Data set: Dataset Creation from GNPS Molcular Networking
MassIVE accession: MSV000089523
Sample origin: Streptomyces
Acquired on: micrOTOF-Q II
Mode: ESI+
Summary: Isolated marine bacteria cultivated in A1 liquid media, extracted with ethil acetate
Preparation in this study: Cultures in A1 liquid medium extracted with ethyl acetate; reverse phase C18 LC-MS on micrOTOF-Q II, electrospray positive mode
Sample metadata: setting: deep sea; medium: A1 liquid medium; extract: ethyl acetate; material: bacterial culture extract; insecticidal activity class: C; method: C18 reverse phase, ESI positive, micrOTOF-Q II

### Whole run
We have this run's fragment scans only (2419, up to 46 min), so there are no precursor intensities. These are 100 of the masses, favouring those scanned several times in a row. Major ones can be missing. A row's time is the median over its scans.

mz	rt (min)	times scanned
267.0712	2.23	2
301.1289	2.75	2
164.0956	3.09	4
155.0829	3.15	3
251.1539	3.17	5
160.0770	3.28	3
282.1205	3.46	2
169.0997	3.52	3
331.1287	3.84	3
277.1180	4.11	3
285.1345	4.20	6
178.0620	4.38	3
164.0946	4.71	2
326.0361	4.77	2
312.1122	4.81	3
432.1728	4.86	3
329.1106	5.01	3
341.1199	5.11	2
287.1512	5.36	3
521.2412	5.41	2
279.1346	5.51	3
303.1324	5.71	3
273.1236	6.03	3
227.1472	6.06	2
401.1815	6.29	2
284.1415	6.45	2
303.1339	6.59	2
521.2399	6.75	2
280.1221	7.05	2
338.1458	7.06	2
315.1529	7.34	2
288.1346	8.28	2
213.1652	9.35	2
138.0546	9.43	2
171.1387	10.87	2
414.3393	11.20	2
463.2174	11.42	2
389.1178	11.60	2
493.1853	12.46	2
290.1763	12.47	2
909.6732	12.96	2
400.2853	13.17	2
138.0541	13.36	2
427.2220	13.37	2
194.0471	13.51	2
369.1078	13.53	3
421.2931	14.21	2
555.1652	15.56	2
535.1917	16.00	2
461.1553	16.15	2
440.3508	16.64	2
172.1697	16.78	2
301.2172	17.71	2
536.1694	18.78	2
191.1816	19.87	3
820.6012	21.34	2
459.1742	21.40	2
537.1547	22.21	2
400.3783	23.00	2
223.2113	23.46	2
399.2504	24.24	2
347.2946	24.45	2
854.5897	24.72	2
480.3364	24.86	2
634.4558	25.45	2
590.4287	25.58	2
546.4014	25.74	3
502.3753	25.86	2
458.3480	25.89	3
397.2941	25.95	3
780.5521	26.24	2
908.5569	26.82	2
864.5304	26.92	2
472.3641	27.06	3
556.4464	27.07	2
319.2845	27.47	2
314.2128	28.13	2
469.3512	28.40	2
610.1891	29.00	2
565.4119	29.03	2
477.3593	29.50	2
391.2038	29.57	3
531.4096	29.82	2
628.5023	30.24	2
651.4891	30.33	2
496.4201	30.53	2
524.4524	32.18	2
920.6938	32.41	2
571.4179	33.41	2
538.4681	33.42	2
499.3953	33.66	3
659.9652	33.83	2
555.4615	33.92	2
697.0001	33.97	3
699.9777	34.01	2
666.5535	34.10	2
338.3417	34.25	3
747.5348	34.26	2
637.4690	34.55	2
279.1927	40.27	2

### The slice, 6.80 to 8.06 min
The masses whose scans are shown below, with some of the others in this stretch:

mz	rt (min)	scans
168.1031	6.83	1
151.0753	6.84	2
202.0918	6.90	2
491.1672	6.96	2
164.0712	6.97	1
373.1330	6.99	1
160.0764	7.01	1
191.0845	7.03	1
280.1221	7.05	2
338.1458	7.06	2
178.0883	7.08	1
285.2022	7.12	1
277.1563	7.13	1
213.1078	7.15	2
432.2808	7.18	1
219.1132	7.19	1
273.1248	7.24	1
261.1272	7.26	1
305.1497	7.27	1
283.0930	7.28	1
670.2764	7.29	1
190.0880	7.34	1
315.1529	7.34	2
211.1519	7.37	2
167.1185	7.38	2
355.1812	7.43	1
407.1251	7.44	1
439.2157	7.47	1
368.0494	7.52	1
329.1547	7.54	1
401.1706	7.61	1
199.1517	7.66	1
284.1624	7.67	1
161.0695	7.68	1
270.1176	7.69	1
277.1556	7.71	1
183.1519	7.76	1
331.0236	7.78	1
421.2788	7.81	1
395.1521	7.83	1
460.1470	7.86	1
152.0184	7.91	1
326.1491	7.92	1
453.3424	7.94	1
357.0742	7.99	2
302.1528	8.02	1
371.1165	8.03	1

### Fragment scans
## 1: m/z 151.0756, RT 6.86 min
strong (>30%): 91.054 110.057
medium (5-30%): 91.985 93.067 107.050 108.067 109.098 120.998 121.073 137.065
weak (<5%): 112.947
Precursor loses C2H4O2 to 91.054. Fragments: 107.050 C7H7O+, 91.054 C7H7+. Likely formula C9H10O2 ([M+H]+, ion C9H11O2+). Much of the strong signal is not assigned to this ion.

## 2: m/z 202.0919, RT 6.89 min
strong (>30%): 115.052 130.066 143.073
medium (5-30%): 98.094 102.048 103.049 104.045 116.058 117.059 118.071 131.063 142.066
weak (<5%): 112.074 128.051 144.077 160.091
Tentative composition C9H16NO2S+. This scan alone may not settle the call.

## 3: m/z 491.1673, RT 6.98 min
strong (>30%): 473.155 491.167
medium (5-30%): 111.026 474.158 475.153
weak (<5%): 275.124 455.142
Precursor loses H2O to 473.155. Candidate ion formulas, none certain: C24H31N2O5S2+ 0.21. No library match.

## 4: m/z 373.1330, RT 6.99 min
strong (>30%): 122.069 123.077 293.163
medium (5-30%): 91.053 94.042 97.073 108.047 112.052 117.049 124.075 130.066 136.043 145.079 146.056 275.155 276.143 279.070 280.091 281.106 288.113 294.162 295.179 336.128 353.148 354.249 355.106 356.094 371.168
Precursor loses HPO3 to 293.163, H3PO4 to 275.155. No formula scored well. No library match.

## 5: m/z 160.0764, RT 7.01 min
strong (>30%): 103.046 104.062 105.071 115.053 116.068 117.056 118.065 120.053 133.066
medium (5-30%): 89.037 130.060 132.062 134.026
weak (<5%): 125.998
Assigned ions: 118.065 C8H8N+, 115.053 C9H7+, 105.071 C8H9+, 89.037 C7H5+. Likely formula C10H9NO ([M+H]+, ion C10H10NO+).
Structure candidates for C10H9NO [M+H]+, most likely first: Drinidene, NC=C1Cc2ccccc2C1=O, p=22%; 3-imino-1,4-dihydronaphthalen-2-one, N=C1Cc2ccccc2CC1=O, p=5%; not listed, p=73%

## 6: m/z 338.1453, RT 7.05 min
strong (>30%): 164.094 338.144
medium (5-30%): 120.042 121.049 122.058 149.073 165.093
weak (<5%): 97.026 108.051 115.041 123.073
Likely formula C14H19N5O5 ([M+H]+, ion C14H20N5O5+).

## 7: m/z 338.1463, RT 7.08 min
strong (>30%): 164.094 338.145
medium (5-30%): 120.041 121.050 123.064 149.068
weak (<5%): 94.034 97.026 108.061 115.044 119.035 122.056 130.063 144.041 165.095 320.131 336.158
Likely formula C14H19N5O5 ([M+H]+, ion C14H20N5O5+).

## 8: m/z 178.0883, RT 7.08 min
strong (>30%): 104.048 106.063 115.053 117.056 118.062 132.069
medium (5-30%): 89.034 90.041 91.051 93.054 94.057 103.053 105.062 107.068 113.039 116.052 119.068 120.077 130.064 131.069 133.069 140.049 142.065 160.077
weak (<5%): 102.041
Likely formula C10H11NO2 ([M+H]+, ion C10H12NO2+).

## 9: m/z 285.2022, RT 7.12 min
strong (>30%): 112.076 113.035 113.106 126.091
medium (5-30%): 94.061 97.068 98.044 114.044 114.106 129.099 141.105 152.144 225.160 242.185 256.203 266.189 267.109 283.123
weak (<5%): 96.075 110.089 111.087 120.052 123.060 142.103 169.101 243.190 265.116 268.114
Low-mass fragments fit 152.144 C10H18N+, 113.106 C6H13N2+. No formula scored well. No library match.

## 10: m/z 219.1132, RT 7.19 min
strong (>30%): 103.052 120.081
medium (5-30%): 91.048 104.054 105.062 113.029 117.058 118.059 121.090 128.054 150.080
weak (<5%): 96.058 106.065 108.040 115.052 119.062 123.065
Assigned ions: 120.081 C8H10N+, 106.065 C7H8N+, 103.052 C8H7+, 91.048 C2H7N2O2+. Likely formula C12H14N2O2 ([M+H]+, ion C12H15N2O2+).
Structure candidates for C12H14N2O2 [M+H]+, most likely first: Cyclo(L-Phe-Ala), CC1NC(=O)C(Cc2ccccc2)NC1=O, p=15%; not listed, p=85%

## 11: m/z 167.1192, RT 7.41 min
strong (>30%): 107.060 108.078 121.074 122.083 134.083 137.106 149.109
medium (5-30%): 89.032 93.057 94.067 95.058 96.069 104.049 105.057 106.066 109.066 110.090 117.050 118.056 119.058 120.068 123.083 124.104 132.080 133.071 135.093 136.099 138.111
Precursor loses CH2O to 137.106, CH4O to 135.093, H2O + NH3 to 132.080. Likely formula C9H14N2O ([M+H]+, ion C9H15N2O+). This scan alone may not settle the call.

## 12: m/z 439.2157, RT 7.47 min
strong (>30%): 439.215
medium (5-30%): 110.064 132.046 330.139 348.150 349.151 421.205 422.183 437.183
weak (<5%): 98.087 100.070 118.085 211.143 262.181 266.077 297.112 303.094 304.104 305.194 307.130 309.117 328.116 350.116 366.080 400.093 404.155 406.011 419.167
Precursor loses H2O to 421.205, C3H9NO2 to 348.150. Low-mass fragments fit 118.085 C5H12NO2+. No formula scored well. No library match.

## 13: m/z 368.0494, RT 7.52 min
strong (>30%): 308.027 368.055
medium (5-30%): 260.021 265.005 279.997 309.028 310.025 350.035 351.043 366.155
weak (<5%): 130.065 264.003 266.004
Precursor loses H2O to 350.035, C2H4O2 to 308.027. No formula scored well. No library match.

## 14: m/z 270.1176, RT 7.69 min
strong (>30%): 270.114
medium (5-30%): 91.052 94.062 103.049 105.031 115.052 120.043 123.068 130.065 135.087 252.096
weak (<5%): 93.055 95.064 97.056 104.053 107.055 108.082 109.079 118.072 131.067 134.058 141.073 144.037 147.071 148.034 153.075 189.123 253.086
Precursor loses C5H7NO3 to 141.073. Low-mass fragments fit 108.082 C7H10N+. No formula scored well. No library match.

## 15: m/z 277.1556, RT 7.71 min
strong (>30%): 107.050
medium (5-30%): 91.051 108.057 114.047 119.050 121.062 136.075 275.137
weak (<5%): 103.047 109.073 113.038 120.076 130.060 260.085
Peaks explained: 136.075 C8H10NO+, 119.050 C8H7O+, 107.050 C7H7O+, 91.051 C2H7N2O2+. Level 3: C15H20N2O3 | [M+H]+ | Cyclo(Tyr-Leu) or isomer | CC(C)CC1NC(=O)C(Cc2ccc(O)cc2)NC1=O

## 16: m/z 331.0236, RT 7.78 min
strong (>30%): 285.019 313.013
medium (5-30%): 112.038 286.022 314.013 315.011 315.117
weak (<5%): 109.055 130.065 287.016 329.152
Precursor loses H2O to 313.013, CH2O2 to 285.019. No formula scored well. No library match.

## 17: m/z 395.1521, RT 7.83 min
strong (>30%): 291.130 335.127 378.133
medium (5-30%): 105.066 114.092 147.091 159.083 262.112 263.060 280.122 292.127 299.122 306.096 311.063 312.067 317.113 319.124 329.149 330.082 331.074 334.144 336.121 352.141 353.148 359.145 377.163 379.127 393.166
Precursor loses HNCO to 352.141, C2H4O2 to 335.127. Low-mass fragments fit 114.092 C6H12NO+. No formula scored well. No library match.

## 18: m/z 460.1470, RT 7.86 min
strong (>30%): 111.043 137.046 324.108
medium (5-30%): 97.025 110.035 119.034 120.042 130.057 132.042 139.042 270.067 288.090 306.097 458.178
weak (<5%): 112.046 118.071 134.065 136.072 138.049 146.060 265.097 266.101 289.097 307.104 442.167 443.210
No formula scored well. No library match.

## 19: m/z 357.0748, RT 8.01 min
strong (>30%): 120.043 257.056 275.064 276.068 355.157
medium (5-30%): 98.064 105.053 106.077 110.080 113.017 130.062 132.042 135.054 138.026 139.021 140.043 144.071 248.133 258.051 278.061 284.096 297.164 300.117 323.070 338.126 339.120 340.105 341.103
Low-mass fragments fit 140.043 C5H6N3O2+, 105.053 C4H9O3+. Candidate ion formulas, none certain: C14H17N2O7S+ 0.14. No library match.

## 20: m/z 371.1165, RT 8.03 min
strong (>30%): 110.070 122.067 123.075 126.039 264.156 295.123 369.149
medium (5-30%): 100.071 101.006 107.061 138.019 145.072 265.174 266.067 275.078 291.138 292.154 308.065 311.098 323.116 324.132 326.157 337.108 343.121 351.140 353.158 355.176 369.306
Precursor loses CO to 343.121. No formula scored well. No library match.

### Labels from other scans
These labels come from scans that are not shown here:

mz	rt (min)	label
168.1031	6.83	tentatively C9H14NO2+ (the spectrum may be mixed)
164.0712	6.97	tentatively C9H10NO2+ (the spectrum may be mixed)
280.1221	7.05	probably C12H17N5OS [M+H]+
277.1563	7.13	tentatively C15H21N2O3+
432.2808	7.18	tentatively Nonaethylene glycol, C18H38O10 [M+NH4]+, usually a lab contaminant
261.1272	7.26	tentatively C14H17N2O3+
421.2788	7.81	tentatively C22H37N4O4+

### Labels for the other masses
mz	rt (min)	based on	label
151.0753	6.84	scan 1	probably C9H10O2 [M+H]+ (the spectrum may be mixed)
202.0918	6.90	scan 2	tentatively C9H16NO2S+
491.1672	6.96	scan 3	unknown
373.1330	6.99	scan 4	unknown
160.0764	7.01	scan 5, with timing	probably [M+H-H2O]+ of the molecule that gives 178.0883 (C10H11NO2)
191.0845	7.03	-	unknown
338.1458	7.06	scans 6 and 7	probably C14H19N5O5 [M+H]+
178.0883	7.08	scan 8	probably C10H11NO2 [M+H]+
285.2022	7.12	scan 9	unknown
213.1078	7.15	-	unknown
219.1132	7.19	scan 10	probably C12H14N2O2 [M+H]+
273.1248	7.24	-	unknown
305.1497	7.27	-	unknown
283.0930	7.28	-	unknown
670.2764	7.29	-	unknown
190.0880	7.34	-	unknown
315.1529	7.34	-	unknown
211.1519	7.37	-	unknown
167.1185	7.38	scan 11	probably C9H14N2O [M+H]+
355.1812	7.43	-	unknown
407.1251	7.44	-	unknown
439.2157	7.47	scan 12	unknown
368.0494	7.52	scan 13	unknown
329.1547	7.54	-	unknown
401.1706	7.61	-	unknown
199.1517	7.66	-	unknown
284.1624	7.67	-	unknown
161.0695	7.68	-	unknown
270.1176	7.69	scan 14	unknown
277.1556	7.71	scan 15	tentatively Cyclo(Tyr-Leu) or an isomer, C15H20N2O3 [M+H]+
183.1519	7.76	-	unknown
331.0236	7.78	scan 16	unknown
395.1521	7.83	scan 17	unknown
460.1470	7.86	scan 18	unknown
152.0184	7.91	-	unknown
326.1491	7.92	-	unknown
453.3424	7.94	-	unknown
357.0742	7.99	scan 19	unknown
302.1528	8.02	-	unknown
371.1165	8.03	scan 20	unknown

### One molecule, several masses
- At 7.08 min, 2 masses probably come from one molecule, C10H11NO2: 178.0883 [M+H]+ and 160.0764 [M+H-H2O]+.